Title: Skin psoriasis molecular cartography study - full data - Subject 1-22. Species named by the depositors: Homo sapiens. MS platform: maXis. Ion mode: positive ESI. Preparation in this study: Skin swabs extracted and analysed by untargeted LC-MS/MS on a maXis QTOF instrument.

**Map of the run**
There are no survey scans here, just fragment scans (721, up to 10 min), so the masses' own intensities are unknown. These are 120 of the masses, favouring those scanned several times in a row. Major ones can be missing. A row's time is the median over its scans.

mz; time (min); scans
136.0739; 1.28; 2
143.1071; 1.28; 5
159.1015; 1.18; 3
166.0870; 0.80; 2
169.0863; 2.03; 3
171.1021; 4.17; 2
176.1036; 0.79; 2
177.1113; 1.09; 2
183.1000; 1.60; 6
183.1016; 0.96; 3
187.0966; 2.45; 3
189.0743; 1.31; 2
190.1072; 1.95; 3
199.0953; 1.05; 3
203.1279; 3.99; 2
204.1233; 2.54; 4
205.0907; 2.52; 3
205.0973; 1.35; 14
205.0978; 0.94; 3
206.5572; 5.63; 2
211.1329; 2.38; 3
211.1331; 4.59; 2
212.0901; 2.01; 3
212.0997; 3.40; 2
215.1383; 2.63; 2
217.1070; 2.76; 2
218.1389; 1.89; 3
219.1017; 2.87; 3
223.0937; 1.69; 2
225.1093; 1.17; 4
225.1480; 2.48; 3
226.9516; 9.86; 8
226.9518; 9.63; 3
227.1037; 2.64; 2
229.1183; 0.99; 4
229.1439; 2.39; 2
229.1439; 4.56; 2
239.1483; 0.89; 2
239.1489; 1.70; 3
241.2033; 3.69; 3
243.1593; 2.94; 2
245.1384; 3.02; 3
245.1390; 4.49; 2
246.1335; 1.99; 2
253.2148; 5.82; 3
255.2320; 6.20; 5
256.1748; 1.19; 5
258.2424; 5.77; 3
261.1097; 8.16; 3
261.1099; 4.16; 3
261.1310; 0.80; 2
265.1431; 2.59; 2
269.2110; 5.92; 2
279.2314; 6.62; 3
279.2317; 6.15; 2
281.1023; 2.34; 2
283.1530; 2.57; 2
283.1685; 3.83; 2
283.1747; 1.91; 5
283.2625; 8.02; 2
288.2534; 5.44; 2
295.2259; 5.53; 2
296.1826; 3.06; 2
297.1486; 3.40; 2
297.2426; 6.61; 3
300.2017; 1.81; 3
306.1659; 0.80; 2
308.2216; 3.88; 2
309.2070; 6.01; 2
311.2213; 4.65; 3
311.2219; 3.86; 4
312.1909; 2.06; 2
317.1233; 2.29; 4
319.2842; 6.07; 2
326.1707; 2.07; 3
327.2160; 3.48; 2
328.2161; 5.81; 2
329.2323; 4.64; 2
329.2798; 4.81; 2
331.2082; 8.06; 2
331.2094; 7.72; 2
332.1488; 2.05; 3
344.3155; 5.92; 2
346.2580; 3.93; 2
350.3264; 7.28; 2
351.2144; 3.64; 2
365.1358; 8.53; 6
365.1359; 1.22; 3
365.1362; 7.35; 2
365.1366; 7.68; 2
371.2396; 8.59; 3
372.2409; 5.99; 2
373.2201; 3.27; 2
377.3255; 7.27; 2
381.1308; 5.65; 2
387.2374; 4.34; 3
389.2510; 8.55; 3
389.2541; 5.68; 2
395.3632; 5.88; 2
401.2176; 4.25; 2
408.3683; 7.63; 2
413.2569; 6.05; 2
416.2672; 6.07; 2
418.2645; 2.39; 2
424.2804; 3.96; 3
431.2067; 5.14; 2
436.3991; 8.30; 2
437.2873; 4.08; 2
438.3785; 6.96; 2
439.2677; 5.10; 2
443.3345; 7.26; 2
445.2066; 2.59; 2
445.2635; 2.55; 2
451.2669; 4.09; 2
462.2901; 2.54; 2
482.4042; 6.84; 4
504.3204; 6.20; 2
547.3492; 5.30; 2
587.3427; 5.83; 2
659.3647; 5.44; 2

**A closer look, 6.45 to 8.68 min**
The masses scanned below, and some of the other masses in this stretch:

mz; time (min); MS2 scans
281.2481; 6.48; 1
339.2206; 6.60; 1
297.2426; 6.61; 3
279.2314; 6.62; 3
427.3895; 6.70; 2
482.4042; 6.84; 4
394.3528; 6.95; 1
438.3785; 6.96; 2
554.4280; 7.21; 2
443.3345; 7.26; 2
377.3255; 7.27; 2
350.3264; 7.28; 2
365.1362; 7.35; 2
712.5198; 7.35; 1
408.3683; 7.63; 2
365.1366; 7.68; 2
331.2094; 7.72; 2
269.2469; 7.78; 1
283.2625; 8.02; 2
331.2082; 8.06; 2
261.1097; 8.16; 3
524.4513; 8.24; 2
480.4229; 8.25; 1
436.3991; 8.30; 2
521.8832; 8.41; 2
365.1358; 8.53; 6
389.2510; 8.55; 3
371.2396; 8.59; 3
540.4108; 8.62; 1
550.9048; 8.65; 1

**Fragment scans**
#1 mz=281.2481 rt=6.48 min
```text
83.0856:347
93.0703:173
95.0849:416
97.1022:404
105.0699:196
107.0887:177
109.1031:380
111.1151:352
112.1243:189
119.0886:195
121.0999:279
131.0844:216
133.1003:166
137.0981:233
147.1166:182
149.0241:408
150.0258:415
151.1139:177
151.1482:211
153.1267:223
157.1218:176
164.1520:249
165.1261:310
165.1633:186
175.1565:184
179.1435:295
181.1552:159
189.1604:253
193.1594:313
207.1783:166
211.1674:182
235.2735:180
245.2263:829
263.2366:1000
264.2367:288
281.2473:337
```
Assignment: Ion formula C18H33O2+; adduct and structure open. (p = 1.00).
Fragment ions: 83.0856 = C6H11+; 93.0703 = C7H9+; 95.0849 = C7H11+; 97.1022 = C7H13+; 105.0699 = C8H9+; 121.0999 = C9H13+; 131.0844 = C10H11+; 133.1003 = C10H13+; 147.1166 = C11H15+; 151.1482 = C11H19+; 153.1267 = C10H17O+; 157.1218 = C9H17O2+; 165.1261 = C11H17O+; 165.1633 = C12H21+; 179.1435 = C12H19O+; 193.1594 = C13H21O+; 211.1674 = C13H23O2+; 245.2263 = C18H29+; 263.2366 = C18H31O+; 281.2473 = C18H33O2+ (precursor)

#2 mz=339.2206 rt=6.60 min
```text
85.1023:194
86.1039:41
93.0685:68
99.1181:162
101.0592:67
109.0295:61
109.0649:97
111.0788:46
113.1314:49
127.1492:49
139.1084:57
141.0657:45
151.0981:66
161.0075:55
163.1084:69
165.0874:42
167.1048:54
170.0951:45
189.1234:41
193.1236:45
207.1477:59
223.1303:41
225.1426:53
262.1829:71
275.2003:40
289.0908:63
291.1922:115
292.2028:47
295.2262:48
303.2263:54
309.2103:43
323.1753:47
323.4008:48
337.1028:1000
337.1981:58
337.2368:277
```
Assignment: Fragments with one fitting formula: 109.0295 C6H5O2+, 85.1023 C6H13+.

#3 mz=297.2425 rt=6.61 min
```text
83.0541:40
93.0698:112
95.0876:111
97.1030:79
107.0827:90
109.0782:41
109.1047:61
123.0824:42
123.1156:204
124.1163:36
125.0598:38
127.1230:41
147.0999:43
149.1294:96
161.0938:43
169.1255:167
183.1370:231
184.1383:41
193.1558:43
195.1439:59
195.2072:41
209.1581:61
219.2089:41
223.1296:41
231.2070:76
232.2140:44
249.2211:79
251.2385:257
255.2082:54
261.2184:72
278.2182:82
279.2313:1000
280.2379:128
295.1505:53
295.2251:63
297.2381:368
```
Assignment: Ion formula C18H33O3+; adduct and structure open. (p = 1.00).
Fragment ions: 93.0698 = C7H9+; 123.1156 = C9H15+; 183.1370 = C11H19O2+; 219.2089 = C16H27+; 249.2211 = C17H29O+; 251.2385 = C17H31O+; 279.2313 = C18H31O2+

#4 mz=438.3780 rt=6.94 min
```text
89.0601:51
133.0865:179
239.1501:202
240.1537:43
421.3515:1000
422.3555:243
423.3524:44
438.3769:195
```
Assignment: Ion C23H52NO6+, likely [M+NH4]+ of C23H48O6; structure open. (p = 0.97). Likely class: Organooxygen compounds.
Fragment ions: 239.1501 = C10H23O6+; 421.3515 = C23H49O6+; 438.3769 = C23H52NO6+ (precursor)
Possible structures for C23H48O6 [M+NH4]+ (probability): 0.37 2-[2-[2-[2-(2-tridecoxyethoxy)ethoxy]ethoxy]ethoxy]ethanol, CCCCCCCCCCCCCOCCOCCOCCOCCOCCO; 0.03 CCCCCCCCCCC(C)COCCOCCOCCOCCOCCO (in silico); 0.60 none of these

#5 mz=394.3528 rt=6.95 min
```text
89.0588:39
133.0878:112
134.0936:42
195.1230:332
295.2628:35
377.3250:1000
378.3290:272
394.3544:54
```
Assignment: Ion C21H48NO5+, likely [M+NH4]+ of C21H44O5; structure open. (p = 0.98). Likely class: Organooxygen compounds.
Fragment ions: 195.1230 = C8H19O5+; 377.3250 = C21H45O5+; 394.3544 = C21H48NO5+ (precursor)
Possible structures for C21H44O5 [M+NH4]+ (probability): 0.24 2-[2-[2-(2-tridecoxyethoxy)ethoxy]ethoxy]ethanol, CCCCCCCCCCCCCOCCOCCOCCOCCO; 0.10 2-[2-[2-[2-(11-methyldodecoxy)ethoxy]ethoxy]ethoxy]ethanol, CC(C)CCCCCCCCCCOCCOCCOCCOCCO; 0.03 CCCCCCCCCC(C)CCOCCOCCOCCOCCO (in silico); 0.63 none of these

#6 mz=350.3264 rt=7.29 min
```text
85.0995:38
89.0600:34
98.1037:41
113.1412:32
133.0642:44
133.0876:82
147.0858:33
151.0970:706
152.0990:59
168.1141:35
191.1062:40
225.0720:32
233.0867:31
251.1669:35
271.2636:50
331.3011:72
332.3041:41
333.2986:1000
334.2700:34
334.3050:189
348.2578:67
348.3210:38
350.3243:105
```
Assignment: Ion C19H44NO4+, likely [M+NH4]+ of C19H40O4; structure open. (p = 0.94). Likely class: Organooxygen compounds.
Fragment ions: 151.0970 = C6H15O4+; 271.2636 = C17H35O2+; 333.2986 = C19H41O4+; 350.3243 = C19H44NO4+ (precursor)
Possible structures for C19H40O4 [M+NH4]+ (probability): 0.50 2-[2-(2-tridecoxyethoxy)ethoxy]ethanol, CCCCCCCCCCCCCOCCOCCOCCO; 0.08 2-[2-[2-(11-methyldodecoxy)ethoxy]ethoxy]ethanol, CC(C)CCCCCCCCCCOCCOCCOCCO; 0.42 none of these

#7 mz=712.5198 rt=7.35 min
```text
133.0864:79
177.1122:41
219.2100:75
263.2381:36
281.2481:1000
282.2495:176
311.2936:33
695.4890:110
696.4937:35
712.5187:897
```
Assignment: Ion C36H74NO12+, likely [M+NH4]+ of C36H70O12; structure open. (p = 0.75). Likely class: Fatty Acyls.
Fragment ions: 133.0864 = C6H13O3+; 177.1122 = C8H17O4+; 219.2100 = C16H27+; 281.2481 = C18H33O2+; 695.4890 = C36H71O12+; 712.5187 = C36H74NO12+ (precursor)
Possible structures for C36H70O12 [M+NH4]+ (probability): 0.19 CCCCCCC=CCCCCCCCC(=O)OCCOCCOCCOCCOCCOCCOCCOCCOCCOCCO (in silico); 0.81 none of these

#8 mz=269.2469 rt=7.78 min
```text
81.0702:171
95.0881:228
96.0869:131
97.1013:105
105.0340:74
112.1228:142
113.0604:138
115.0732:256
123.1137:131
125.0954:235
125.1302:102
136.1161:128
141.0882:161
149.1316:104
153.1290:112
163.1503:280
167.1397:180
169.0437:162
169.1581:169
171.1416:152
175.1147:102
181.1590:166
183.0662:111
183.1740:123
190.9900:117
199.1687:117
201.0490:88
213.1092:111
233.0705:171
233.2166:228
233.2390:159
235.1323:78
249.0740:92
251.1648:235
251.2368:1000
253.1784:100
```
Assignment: A weak lead: FA 17:1, C17H32O2, [M+H]+. Some main peaks are unassigned, so the spectrum may be mixed.

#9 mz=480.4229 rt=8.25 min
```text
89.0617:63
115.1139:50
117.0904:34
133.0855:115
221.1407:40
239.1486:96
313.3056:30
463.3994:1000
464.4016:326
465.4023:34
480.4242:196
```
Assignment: Ion C26H58NO6+, likely [M+NH4]+ of C26H54O6; structure open. (p = 0.95). Likely class: Organooxygen compounds.
Fragment ions: 239.1486 = C10H23O6+; 463.3994 = C26H55O6+; 480.4242 = C26H58NO6+ (precursor)
Possible structures for C26H54O6 [M+NH4]+ (probability): 0.46 2-[2-[2-[2-(2-hexadecoxyethoxy)ethoxy]ethoxy]ethoxy]ethanol, CCCCCCCCCCCCCCCCOCCOCCOCCOCCOCCO; 0.54 none of these

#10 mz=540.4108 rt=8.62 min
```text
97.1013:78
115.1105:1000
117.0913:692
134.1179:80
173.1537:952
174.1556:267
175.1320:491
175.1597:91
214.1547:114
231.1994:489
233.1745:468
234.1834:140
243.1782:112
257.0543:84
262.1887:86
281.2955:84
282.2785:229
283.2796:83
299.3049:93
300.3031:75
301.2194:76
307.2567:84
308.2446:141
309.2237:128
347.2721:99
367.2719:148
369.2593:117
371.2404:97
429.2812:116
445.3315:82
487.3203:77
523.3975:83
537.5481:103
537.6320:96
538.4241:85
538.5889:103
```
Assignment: Best ion formula, uncertain: C27H58NO9+. The call may need more than this one scan. (p = 0.62).
Fragment ions: 97.1013 = C7H13+; 115.1105 = C7H15O+; 117.0913 = C6H13O2+; 173.1537 = C10H21O2+; 175.1320 = C9H19O3+; 231.1994 = C16H25N+•; 233.1745 = C12H25O4+; 234.1834 = C15H24NO+; 282.2785 = C18H36NO+; 308.2446 = C15H34NO5+

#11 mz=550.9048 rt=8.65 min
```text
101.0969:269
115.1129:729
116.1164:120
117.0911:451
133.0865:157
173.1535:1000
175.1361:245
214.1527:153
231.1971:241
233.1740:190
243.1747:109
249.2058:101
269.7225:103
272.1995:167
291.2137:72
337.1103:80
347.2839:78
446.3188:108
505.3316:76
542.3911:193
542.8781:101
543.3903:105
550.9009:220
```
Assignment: Fragments with one fitting formula: 133.0865 C6H13O3+, 115.1129 C7H15O+, 101.0969 C6H13O+. Often a marker: 133.0865 (polyethylene glycol unit); isomers are possible.

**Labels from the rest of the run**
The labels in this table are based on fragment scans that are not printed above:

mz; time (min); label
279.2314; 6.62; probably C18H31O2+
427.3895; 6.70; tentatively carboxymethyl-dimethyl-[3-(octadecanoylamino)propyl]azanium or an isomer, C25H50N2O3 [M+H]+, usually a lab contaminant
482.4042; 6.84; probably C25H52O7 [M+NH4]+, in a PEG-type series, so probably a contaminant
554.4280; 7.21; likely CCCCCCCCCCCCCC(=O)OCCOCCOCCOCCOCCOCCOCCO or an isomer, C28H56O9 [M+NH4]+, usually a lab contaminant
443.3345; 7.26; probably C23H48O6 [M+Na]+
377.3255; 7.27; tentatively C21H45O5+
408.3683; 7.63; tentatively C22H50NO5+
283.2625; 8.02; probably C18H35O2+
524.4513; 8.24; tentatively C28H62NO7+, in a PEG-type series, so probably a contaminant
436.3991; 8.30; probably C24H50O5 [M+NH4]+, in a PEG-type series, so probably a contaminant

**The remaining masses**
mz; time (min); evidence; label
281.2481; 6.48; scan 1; C18H33O2+
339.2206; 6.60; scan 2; unknown
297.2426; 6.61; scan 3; C18H33O3+
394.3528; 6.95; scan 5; probably C21H44O5 [M+NH4]+, in a PEG-type series, so probably a contaminant
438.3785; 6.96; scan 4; probably C23H48O6 [M+NH4]+, in a PEG-type series, so probably a contaminant
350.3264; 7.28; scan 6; probably C19H40O4 [M+NH4]+, in a PEG-type series, so probably a contaminant
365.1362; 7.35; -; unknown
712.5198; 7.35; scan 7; probably C36H70O12 [M+NH4]+
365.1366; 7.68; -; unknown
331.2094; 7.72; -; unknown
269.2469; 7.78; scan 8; tentatively FA 17:1, C17H32O2 [M+H]+ (the spectrum may be mixed)
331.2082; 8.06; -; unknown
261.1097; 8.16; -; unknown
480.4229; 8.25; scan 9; probably C26H54O6 [M+NH4]+, in a PEG-type series, so probably a contaminant
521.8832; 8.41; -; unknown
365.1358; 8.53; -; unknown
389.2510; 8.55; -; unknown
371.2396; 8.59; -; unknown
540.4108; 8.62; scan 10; tentatively C27H58NO9+
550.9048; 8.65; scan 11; unknown